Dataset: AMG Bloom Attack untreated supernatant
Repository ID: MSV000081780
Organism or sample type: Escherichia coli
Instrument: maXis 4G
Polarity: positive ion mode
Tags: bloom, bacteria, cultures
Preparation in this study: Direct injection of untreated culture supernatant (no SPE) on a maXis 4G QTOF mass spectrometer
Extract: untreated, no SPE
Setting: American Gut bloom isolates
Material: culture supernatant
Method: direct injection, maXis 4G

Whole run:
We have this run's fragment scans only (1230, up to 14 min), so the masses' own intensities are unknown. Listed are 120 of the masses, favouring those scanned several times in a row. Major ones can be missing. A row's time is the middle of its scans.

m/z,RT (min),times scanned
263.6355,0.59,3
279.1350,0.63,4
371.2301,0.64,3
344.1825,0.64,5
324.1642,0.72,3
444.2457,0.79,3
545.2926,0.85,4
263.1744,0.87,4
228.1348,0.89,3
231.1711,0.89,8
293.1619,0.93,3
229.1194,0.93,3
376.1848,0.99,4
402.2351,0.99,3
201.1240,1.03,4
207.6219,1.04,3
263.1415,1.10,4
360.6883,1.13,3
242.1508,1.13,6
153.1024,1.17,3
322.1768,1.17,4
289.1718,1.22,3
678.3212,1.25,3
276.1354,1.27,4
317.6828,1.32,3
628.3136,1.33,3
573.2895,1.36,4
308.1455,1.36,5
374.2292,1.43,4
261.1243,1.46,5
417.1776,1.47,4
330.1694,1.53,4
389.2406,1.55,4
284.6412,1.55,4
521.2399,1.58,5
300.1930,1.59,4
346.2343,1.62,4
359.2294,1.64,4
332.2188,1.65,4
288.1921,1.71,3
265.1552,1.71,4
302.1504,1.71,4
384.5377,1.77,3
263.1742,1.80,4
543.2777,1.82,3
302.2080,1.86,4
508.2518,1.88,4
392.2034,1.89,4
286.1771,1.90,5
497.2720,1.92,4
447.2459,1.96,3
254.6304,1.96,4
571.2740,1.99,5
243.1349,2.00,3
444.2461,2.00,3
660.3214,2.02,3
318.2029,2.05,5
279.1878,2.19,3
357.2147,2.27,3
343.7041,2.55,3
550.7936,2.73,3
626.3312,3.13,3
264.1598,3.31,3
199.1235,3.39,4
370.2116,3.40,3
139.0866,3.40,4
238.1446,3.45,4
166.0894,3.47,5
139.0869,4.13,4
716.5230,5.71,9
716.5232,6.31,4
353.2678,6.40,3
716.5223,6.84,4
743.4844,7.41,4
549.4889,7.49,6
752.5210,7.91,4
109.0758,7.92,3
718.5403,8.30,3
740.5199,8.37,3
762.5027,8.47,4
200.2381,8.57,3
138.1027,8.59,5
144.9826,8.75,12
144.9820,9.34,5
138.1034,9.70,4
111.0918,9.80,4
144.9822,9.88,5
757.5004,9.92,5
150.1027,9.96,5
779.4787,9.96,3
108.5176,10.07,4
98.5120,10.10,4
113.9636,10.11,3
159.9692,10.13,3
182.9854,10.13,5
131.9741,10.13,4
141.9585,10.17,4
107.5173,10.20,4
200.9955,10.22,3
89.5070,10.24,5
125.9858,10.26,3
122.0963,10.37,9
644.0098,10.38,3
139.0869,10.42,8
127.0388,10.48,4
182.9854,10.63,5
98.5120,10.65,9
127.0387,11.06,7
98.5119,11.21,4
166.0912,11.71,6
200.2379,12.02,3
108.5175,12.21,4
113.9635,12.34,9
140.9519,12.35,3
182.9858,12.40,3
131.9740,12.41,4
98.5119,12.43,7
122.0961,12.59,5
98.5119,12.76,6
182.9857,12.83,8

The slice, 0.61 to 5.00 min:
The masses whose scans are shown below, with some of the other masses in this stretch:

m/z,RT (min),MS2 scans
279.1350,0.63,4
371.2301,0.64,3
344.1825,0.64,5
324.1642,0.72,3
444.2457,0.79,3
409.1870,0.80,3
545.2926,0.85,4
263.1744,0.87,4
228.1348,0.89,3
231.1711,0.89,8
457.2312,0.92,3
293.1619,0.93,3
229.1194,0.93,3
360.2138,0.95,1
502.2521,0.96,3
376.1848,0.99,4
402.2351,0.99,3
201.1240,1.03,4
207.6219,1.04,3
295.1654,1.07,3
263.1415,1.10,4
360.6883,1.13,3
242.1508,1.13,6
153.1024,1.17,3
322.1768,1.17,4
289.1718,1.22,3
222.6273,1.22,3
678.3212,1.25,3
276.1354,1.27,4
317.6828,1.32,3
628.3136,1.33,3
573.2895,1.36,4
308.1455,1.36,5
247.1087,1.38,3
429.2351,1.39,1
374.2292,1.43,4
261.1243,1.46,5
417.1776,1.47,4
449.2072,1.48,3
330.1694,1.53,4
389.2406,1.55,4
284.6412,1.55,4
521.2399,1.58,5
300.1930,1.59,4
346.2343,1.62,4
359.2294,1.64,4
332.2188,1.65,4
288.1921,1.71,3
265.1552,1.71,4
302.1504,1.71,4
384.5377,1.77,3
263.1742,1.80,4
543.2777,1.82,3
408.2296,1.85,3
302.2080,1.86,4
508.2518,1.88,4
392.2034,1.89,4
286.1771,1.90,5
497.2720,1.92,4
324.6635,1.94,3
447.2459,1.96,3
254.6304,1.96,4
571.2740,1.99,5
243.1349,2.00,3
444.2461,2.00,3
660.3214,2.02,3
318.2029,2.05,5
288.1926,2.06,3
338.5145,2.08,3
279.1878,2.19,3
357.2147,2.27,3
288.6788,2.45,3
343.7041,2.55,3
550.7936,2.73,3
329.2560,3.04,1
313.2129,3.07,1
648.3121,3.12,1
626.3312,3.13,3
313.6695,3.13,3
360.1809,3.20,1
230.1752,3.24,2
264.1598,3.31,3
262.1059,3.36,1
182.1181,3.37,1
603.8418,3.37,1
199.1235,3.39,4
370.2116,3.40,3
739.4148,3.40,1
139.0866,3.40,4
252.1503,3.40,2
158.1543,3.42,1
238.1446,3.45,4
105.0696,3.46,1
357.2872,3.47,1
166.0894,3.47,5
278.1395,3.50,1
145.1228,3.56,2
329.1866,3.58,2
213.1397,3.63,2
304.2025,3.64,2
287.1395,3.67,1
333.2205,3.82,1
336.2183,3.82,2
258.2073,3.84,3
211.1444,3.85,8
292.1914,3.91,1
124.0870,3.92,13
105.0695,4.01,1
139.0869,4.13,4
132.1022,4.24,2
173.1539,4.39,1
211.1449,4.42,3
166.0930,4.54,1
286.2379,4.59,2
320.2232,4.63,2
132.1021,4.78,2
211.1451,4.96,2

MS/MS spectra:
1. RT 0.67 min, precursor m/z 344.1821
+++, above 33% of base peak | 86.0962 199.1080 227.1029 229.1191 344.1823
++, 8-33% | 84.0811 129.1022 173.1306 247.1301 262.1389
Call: Ion C15H26N3O6+, likely [M+H]+ of C15H25N3O6; structure open.
Peak assignments:
  344.1823: precursor
  262.1389: C10H20N3O5+ (C5H6O lost)
  247.1301: C10H19N2O5+ (C5H7NO lost)
  229.1191: C10H17N2O4+
  227.1029: C10H15N2O4+
  199.1080: C9H15N2O3+
  129.1022: C6H13N2O+
  86.0962: C5H12N+
  84.0811: C5H10N+

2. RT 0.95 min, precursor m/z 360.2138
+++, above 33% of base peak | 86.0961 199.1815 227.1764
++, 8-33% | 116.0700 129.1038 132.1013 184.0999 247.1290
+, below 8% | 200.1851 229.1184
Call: Ion C16H30N3O6+, likely [M+H]+ of C16H29N3O6; structure open.
Structure candidates for C16H29N3O6 [M+H]+, most likely first:
  Leu-Leu-Asp, CC(C)CC(N)C(=O)NC(CC(C)C)C(=O)NC(CC(=O)O)C(=O)O 11%
  Ile-Ile-Asp, CCC(C)C(N)C(=O)NC(C(=O)NC(CC(=O)O)C(=O)O)C(C)CC 10%
  Leu-Ile-Asp, CCC(C)C(NC(=O)C(N)CC(C)C)C(=O)NC(CC(=O)O)C(=O)O 10%
  Ile-Leu-Asp, CCC(C)C(N)C(=O)NC(CC(C)C)C(=O)NC(CC(=O)O)C(=O)O 10%
  none of these 59%
Peak assignments:
  247.1290: C10H19N2O5+
  229.1184: C10H17N2O4+
  227.1764: C12H23N2O2+
  199.1815: C11H23N2O+
  132.1013: C6H14NO2+
  116.0700: C5H10NO2+
  86.0961: C5H12N+

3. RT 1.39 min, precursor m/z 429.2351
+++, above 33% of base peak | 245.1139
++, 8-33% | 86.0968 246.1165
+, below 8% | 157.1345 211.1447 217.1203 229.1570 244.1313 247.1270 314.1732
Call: Ion C19H33N4O7+, likely [M+H]+ of C19H32N4O7; structure open. Class: Polypeptides.
Structure candidates for C19H32N4O7 [M+H]+, most likely first:
  CCC(C)C(NC(=O)C(C)N)C(=O)N1CCCC1C(=O)NC(CCC(=O)O)C(=O)O (in silico) 9%
  CC(C)CC(NC(=O)C(C)N)C(=O)N1CCCC1C(=O)NC(CCC(=O)O)C(=O)O (in silico) 4%
  none of these 87%
Peak assignments:
  245.1139: C10H17N2O5+
  211.1447: C11H19N2O2+
  157.1345: C8H17N2O+
  86.0968: C5H12N+

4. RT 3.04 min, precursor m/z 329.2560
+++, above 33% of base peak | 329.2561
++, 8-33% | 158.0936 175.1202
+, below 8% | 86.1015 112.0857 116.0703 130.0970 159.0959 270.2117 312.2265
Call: [M+H]+ of C16H32N4O3. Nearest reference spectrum C10:0 N-Acyl Arginine, CCCCCCCCCC(=O)NC(CCCN=C(N)N)C(=O)O; the fit is partial, so an isomer is as likely.
Peak assignments:
  329.2561: precursor
  312.2265: C16H30N3O3+ (NH3 lost)
  130.0970: C5H12N3O+
  116.0703: C5H10NO2+

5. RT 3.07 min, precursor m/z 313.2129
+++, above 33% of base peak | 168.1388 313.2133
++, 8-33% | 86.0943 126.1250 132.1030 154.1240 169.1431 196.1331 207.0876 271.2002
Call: Ion C16H29N2O4+, likely [M+H]+ of C16H28N2O4; structure open. Class: Carboxylic acids and derivatives.
Peak assignments:
  313.2133: precursor
  271.2002: C14H27N2O3+ (C2H2O lost)
  196.1331: C11H18NO2+
  168.1388: C10H18NO+
  132.1030: C6H14NO2+

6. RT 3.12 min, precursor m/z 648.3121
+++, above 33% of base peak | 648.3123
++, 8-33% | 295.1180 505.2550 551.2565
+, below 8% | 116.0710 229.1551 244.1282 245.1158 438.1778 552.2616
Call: Ion C31H43N7NaO7+, likely [M+Na]+ of C31H43N7O7; structure open. Class: Carboxylic acids and derivatives. Another ion of the same compound would help confirm this.
Peak assignments:
  648.3123: precursor
  551.2565: C26H36N6NaO6+ (C5H7NO lost)
  116.0710: C5H10NO2+

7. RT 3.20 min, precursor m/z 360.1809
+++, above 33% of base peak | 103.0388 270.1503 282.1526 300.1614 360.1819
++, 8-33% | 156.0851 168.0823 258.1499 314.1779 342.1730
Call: Ion C20H26NO5+, likely [M+H]+ of C20H25NO5; structure open.
Peak assignments:
  360.1819: precursor
  300.1614: C18H22NO3+ (C2H4O2 lost)
  270.1503: C17H20NO2+ (C3H6O3 lost)
  258.1499: C16H20NO2+
  103.0388: C4H7O3+

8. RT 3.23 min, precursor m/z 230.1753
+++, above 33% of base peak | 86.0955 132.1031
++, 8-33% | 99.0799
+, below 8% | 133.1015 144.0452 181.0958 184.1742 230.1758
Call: Ion C12H24NO3+, likely [M+H]+ of C12H23NO3; structure open. Class: Carboxylic acids and derivatives.
Peak assignments:
  230.1758: precursor
  133.1015: C10H13+
  132.1031: C6H14NO2+ (C6H10O lost)
  99.0799: C6H11O+
  86.0955: C5H12N+

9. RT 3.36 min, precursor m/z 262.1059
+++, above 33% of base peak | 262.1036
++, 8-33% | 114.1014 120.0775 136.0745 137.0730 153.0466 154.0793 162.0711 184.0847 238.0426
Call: Ion formula C12H17NNaO4+; adduct and structure open. Another ion of the same compound would help confirm this.

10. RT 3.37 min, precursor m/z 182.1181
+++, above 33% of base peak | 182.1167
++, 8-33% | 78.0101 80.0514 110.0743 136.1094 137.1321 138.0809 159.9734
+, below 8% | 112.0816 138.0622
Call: Ion formula C10H16NO2+; adduct and structure open.

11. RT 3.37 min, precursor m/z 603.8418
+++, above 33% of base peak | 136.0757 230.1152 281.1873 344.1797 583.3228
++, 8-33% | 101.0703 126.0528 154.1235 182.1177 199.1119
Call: Small ions: 154.1235 C9H16NO+, 101.0703 C4H9N2O+.

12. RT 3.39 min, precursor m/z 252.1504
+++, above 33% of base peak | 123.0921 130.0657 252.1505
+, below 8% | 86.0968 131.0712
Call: Ion C16H18N3+, likely [M+H]+ of C16H17N3; structure open.
Peak assignments:
  252.1505: precursor
  130.0657: C9H8N+
  123.0921: C7H11N2+
  86.0968: C5H12N+

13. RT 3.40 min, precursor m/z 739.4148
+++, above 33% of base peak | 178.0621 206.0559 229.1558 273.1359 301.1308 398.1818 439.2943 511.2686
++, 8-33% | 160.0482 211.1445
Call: Ion C37H55N8O8+, likely [M+H]+ of C37H54N8O8; structure open. This scan alone may not settle the call.
Peak assignments:
  301.1308: C15H17N4O3+
  273.1359: C14H17N4O2+
  229.1558: C11H21N2O3+
  211.1445: C11H19N2O2+
  206.0559: C9H8N3O3+
  178.0621: C8H8N3O2+

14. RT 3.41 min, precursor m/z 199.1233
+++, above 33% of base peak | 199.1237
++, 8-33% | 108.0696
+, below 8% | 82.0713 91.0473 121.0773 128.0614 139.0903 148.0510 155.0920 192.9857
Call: Ion formula C13H15N2+; adduct and structure open. This scan alone may not settle the call.

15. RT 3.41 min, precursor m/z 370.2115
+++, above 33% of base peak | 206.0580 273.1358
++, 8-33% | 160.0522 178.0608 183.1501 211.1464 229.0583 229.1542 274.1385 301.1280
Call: No annotation.

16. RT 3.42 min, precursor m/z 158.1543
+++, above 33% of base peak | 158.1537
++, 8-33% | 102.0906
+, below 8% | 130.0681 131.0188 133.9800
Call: Ion C9H20NO+, likely [M+H]+ of C9H19NO; structure open.

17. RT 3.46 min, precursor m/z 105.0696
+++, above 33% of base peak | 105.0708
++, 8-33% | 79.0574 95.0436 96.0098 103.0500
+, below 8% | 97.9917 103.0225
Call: Ion formula C8H9+; adduct and structure open. This scan alone may not settle the call.

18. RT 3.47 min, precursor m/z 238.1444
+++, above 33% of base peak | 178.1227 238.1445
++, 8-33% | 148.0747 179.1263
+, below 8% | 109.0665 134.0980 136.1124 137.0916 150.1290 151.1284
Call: Ion C13H20NO3+, likely [M+H]+ of C13H19NO3; structure open. This scan alone may not settle the call.
Peak assignments:
  238.1445: precursor
  178.1227: C11H16NO+ (C2H4O2 lost)
  136.1124: C9H14N+

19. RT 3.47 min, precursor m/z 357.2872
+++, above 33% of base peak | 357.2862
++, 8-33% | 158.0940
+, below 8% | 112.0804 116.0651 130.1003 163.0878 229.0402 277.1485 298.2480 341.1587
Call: Best ion formula, uncertain: C18H37N4O3+. This scan alone may not settle the call.

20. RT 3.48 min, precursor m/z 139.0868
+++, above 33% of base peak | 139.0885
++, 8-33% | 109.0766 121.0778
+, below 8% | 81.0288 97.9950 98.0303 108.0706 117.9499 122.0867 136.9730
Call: Losses from the precursor: CH2O to 109.0766. Small ions: 109.0766 C6H9N2+.

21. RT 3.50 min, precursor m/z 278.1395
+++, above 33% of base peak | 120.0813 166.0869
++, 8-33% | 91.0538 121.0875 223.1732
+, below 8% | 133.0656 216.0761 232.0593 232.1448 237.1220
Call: Ion C15H20NO4+, likely [M+H]+ of C15H19NO4; structure open. Class: Carboxylic acids and derivatives.
Peak assignments:
  166.0869: C9H12NO2+
  133.0656: C9H9O+
  120.0813: C8H10N+
  91.0538: C7H7+

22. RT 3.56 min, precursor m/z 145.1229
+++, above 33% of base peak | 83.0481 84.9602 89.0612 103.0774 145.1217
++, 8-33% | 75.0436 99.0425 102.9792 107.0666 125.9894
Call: Ion C8H17O2+, likely [M+H]+ of C8H16O2; structure open. Some main peaks are unassigned, so the spectrum may be mixed.

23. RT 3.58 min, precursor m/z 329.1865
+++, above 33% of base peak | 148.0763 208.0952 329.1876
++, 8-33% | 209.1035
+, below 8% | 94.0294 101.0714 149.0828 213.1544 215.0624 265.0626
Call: Ion C19H25N2O3+, likely [M+H]+ of C19H24N2O3; structure open. This scan alone may not settle the call.
Structure candidates for C19H24N2O3 [M+H]+, most likely first:
  N-[2-(3,4-dimethoxyphenyl)ethyl]-4-(dimethylamino)benzamide, COc1ccc(CCNC(=O)c2ccc(N(C)C)cc2)cc1OC 4%
  COc1cccc(C(CNC(=O)c2ccc(N(C)C)cc2)OC)c1 4%
  COc1ccccc1C(CNC(=O)c1ccc(N(C)C)cc1)OC 3%
  none of these 89%
Peak assignments:
  329.1876: precursor
  209.1035: C11H15NO3+•
  148.0763: C9H10NO+
  94.0294: C5H4NO+

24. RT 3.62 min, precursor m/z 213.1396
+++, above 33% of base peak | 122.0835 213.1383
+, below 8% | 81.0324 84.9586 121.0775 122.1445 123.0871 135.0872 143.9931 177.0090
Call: Ion C14H17N2+, likely [M+H]+ of C14H16N2; structure open. This scan alone may not settle the call.
Peak assignments:
  213.1383: precursor
  122.0835: C7H10N2+•

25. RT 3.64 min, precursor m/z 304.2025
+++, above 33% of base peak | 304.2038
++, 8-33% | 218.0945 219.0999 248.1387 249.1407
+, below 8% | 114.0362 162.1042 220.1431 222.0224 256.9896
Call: Best ion formula, uncertain: C17H26N3O2+. This scan alone may not settle the call.

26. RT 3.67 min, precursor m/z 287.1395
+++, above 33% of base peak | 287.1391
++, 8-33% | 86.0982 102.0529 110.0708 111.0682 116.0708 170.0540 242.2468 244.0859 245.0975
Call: Best ion formula, uncertain: C16H19N2O3+.

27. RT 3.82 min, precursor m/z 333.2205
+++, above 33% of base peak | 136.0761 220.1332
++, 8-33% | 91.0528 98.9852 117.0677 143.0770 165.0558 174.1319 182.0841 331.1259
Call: Ion C19H29N2O3+, likely [M+H]+ of C19H28N2O3; structure open. This scan alone may not settle the call.
Peak assignments:
  220.1332: C13H18NO2+
  182.0841: C12H10N2+•
  165.0558: C9H9O3+
  136.0761: C8H10NO+

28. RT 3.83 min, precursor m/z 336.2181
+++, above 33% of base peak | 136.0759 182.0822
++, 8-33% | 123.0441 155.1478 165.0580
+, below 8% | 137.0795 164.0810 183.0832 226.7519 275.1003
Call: [M+H]+ of C19H29NO4; a weak lead is C10:0 N-Acyl Tyrosine, CCCCCCCCCC(=O)NC(Cc1ccc(O)cc1)C(=O)O or something close to it. This scan alone may not settle the call.
Structure candidates for C19H29NO4 [M+H]+, most likely first:
  C10:0 N-Acyl Tyrosine, CCCCCCCCCC(=O)NC(Cc1ccc(O)cc1)C(=O)O 38%
  none of these 62%
Peak assignments:
  182.0822: C9H12NO3+
  165.0580: C12H7N+•
  136.0759: C8H10NO+
  123.0441: C7H7O2+

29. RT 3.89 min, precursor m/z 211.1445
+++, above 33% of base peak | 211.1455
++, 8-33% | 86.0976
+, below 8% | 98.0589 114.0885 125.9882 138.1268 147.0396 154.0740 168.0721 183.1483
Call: [M+H]+ of C11H18N2O2; a weak lead is Cyclo(proline-leucine), CC(C)CC1NC(=O)C2CCCN2C1=O or something close to it.

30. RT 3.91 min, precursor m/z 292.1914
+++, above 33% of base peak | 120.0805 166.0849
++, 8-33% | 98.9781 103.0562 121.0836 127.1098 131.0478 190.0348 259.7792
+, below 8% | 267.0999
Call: Ion formula C17H26NO3+; adduct and structure open. This scan alone may not settle the call.

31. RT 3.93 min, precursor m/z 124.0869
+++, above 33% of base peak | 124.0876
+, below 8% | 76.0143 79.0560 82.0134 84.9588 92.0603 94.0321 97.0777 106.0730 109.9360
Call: Best ion formula, uncertain: C6H10N3+. This scan alone may not settle the call.

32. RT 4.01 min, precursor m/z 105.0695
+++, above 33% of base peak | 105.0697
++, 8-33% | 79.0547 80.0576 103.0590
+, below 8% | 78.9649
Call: Ion C8H9+, likely [M+H-H2O]+ of C8H10O; structure open. This scan alone may not settle the call.
Structure candidates, most likely first:
  1-Phenylethanol, CC(O)c1ccccc1 as [M+H-H2O]+ 31%
  4-Methylbenzyl alcohol, Cc1ccc(CO)cc1 as [M+H-H2O]+ 5%
  1-ethenylcyclohexa-2,4-dien-1-ol, C=CC1(O)C=CC=CC1 as [M+H-H2O]+ 4%
  Styrene, C=Cc1ccccc1 as [M+H]+ 3%
  4-methyl-6-methylidenecyclohexa-2,4-dien-1-ol, C=C1C=C(C)C=CC1O as [M+H-H2O]+ 3%
  none of these 54%
Peak assignments:
  105.0697: precursor
  79.0547: C6H7+ (C2H2 lost)

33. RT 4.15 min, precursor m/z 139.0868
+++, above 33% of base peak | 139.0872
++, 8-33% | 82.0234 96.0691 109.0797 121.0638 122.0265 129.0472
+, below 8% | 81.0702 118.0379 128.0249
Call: Best ion formula, uncertain: C7H11N2O+.

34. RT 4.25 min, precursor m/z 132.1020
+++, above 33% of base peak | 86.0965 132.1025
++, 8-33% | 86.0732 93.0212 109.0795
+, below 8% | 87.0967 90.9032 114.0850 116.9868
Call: [M+H]+ of C6H13NO2; a weak lead is Leucine, CC(C)CC(N)C(=O)O or something close to it. Class: Carboxylic acids and derivatives. This scan alone may not settle the call.
Peak assignments:
  132.1025: precursor
  86.0965: C5H12N+ (CH2O2 lost)

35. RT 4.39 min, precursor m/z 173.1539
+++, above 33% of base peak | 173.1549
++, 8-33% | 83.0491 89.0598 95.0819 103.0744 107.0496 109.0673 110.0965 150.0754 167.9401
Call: Ion C10H21O2+, likely [M+H]+ of C10H20O2; structure open.

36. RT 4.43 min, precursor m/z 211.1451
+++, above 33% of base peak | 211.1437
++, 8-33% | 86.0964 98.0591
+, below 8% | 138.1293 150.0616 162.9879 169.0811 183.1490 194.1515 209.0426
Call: Ion C11H19N2O2+, likely [M+H]+ of C11H18N2O2; structure open.

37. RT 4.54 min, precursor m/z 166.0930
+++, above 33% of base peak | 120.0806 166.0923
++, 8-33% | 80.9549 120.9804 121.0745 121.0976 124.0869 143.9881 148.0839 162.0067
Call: No annotation.

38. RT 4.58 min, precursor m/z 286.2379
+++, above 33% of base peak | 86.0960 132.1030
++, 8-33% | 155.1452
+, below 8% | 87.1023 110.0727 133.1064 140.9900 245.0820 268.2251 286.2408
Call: [M+H]+ of C16H31NO3; a weak lead is Leu-C10:0, CCCCCCCCCC(=O)NC(CC(C)C)C(=O)O or something close to it. Class: Carboxylic acids and derivatives. This scan alone may not settle the call.
Structure candidates for C16H31NO3 [M+H]+, most likely first:
  Leu-C10:0, CCCCCCCCCC(=O)NC(CC(C)C)C(=O)O 39%
  2-(decanoylamino)hexanoic acid, CCCCCCCCCC(=O)NC(CCCC)C(=O)O 13%
  2-(decanoylamino)-3-methylpentanoic acid, CCCCCCCCCC(=O)NC(C(=O)O)C(C)CC (in silico) 3%
  none of these 45%
Peak assignments:
  286.2408: precursor
  132.1030: C6H14NO2+
  86.0960: C5H12N+

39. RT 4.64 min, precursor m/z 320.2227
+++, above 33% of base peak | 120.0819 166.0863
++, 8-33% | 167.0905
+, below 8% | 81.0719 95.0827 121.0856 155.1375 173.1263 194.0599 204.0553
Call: [M+H]+ of C19H29NO3; a weak lead is Phe-C10:0, CCCCCCCCCC(=O)NC(Cc1ccccc1)C(=O)O or something close to it. Class: Carboxylic acids and derivatives. This scan alone may not settle the call.
Structure candidates for C19H29NO3 [M+H]+, most likely first:
  Phe-C10:0, CCCCCCCCCC(=O)NC(Cc1ccccc1)C(=O)O 19%
  2-(3,7-dimethyloctanoylamino)-3-phenylpropanoic acid, CC(C)CCCC(C)CC(=O)NC(Cc1ccccc1)C(=O)O 4%
  none of these 77%
Peak assignments:
  166.0863: C9H12NO2+
  120.0819: C8H10N+

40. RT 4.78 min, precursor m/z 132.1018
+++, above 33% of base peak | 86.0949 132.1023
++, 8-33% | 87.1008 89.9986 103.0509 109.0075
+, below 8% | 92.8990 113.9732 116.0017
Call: Best ion formula, uncertain: C6H14NO2+. This scan alone may not settle the call.

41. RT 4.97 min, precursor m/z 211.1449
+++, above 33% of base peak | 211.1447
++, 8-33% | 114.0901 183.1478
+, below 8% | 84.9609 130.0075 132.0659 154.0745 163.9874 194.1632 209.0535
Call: Ion C11H19N2O2+, likely [M+H]+ of C11H18N2O2; structure open.

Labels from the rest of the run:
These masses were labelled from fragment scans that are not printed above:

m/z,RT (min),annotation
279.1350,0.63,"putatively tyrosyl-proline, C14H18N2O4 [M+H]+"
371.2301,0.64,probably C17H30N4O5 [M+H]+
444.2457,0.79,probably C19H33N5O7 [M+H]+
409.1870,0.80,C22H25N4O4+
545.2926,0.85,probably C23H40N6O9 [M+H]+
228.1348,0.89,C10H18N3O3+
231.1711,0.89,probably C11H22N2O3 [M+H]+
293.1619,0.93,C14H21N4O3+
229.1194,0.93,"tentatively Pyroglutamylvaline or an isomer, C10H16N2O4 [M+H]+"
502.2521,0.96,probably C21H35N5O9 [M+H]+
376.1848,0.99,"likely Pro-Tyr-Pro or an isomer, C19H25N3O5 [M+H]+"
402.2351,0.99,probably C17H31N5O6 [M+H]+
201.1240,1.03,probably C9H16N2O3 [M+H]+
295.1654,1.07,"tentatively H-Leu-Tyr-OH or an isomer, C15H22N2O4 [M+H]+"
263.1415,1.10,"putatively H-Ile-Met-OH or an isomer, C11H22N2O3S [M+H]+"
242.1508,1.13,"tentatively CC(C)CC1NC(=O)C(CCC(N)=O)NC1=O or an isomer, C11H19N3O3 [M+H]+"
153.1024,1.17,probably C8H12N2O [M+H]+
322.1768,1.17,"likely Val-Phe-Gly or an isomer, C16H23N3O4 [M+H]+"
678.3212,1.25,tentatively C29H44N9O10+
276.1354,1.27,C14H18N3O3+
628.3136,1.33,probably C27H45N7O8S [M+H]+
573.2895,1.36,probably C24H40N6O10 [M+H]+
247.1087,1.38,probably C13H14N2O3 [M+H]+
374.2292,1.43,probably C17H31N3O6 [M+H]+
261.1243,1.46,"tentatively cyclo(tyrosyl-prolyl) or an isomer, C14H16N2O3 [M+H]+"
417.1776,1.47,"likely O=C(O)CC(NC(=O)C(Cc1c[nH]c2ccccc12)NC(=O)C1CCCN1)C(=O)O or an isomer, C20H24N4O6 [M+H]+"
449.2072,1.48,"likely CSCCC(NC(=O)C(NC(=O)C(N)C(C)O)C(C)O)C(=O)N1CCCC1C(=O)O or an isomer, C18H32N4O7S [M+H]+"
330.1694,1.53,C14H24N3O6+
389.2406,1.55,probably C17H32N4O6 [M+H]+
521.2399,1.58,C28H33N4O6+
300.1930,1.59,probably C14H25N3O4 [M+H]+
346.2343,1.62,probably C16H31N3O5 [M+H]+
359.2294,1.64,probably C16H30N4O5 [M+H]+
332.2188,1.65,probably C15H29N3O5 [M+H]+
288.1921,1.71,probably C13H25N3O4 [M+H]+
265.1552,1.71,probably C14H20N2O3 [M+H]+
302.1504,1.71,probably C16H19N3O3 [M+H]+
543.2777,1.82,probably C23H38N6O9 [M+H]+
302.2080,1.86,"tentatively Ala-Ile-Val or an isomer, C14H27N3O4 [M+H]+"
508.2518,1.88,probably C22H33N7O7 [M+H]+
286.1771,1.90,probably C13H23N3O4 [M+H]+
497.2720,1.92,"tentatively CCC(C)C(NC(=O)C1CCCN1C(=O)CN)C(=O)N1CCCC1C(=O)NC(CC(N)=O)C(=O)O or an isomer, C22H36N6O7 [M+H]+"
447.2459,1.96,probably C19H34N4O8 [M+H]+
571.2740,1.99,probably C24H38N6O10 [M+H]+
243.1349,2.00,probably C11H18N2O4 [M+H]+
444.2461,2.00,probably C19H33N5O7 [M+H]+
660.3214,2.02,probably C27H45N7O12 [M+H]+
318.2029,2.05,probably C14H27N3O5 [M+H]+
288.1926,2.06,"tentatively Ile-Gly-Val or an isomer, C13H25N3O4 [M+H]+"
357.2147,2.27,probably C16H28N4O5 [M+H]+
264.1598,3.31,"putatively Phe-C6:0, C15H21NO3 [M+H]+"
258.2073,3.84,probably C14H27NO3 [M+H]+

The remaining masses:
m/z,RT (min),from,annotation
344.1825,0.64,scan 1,probably C15H25N3O6 [M+H]+
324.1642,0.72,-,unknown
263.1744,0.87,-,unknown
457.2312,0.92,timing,probably [2M+H]+ of the molecule that gives 229.1194 (tentatively Pyroglutamylvaline or an isomer)
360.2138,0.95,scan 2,probably C16H29N3O6 [M+H]+
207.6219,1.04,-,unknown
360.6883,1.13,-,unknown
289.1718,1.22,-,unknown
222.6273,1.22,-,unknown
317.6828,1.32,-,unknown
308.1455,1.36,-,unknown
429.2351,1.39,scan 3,probably C19H32N4O7 [M+H]+
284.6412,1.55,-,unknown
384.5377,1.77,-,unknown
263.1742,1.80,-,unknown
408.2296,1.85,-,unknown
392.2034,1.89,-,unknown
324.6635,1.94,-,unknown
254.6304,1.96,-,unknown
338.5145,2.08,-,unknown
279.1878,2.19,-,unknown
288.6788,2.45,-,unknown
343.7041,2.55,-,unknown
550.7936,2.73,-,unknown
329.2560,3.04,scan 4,"tentatively C10:0 N-Acyl Arginine or an isomer, C16H32N4O3 [M+H]+"
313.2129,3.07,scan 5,probably C16H28N2O4 [M+H]+
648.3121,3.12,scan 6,probably C31H43N7O7 [M+Na]+
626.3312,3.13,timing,probably [M+H]+ of the molecule that gives 648.3121 (C31H43N7O7)
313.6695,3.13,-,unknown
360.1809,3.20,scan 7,probably C20H25NO5 [M+H]+
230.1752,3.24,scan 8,probably C12H23NO3 [M+H]+
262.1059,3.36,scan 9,probably C12H17NNaO4+
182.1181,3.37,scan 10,probably C10H16NO2+
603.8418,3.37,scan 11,unknown
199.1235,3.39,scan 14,probably C13H15N2+
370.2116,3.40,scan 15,unknown
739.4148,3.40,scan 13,probably C37H54N8O8 [M+H]+
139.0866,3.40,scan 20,unknown
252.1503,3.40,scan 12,probably C16H17N3 [M+H]+
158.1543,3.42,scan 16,probably C9H19NO [M+H]+
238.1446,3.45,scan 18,probably C13H19NO3 [M+H]+
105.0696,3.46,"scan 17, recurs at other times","probably C8H9+ (perhaps background, or a peak's tail)"
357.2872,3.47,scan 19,tentatively C18H37N4O3+
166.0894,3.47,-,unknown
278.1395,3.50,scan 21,probably C15H19NO4 [M+H]+
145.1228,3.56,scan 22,probably C8H16O2 [M+H]+ (the spectrum may be mixed)
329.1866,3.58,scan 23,probably C19H24N2O3 [M+H]+
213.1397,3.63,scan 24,probably C14H16N2 [M+H]+
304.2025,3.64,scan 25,tentatively C17H26N3O2+
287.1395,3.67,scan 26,tentatively C16H19N2O3+
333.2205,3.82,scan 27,probably C19H28N2O3 [M+H]+
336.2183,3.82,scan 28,"tentatively C10:0 N-Acyl Tyrosine or an isomer, C19H29NO4 [M+H]+"
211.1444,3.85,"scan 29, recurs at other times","tentatively Cyclo(proline-leucine) or an isomer, C11H18N2O2 [M+H]+ (perhaps background, or a peak's tail)"
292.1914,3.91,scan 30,probably C17H26NO3+
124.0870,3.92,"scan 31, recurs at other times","tentatively C6H10N3+ (perhaps background, or a peak's tail)"
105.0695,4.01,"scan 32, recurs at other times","probably C8H10O [M+H-H2O]+ (perhaps background, or a peak's tail)"
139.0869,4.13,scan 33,tentatively C7H11N2O+
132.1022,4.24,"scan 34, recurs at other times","tentatively Leucine or an isomer, C6H13NO2 [M+H]+ (perhaps background, or a peak's tail)"
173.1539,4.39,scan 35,probably C10H20O2 [M+H]+
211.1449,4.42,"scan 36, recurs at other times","probably C11H18N2O2 [M+H]+ (perhaps background, or a peak's tail)"
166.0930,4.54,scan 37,unknown
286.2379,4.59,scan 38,"tentatively Leu-C10:0 or an isomer, C16H31NO3 [M+H]+"
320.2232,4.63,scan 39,"tentatively Phe-C10:0 or an isomer, C19H29NO3 [M+H]+"
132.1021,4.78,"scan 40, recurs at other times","tentatively C6H14NO2+ (perhaps background, or a peak's tail)"
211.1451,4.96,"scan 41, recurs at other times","probably C11H18N2O2 [M+H]+ (perhaps background, or a peak's tail)"

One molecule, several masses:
- At 0.93 min, 2 masses probably come from one molecule, tentatively Pyroglutamylvaline or an isomer (C10H16N2O4): 229.1194 [M+H]+ and 457.2312 [2M+H]+.
- At 3.12 min, 2 masses probably come from one molecule, C31H43N7O7: 648.3121 [M+Na]+ and 626.3312 [M+H]+.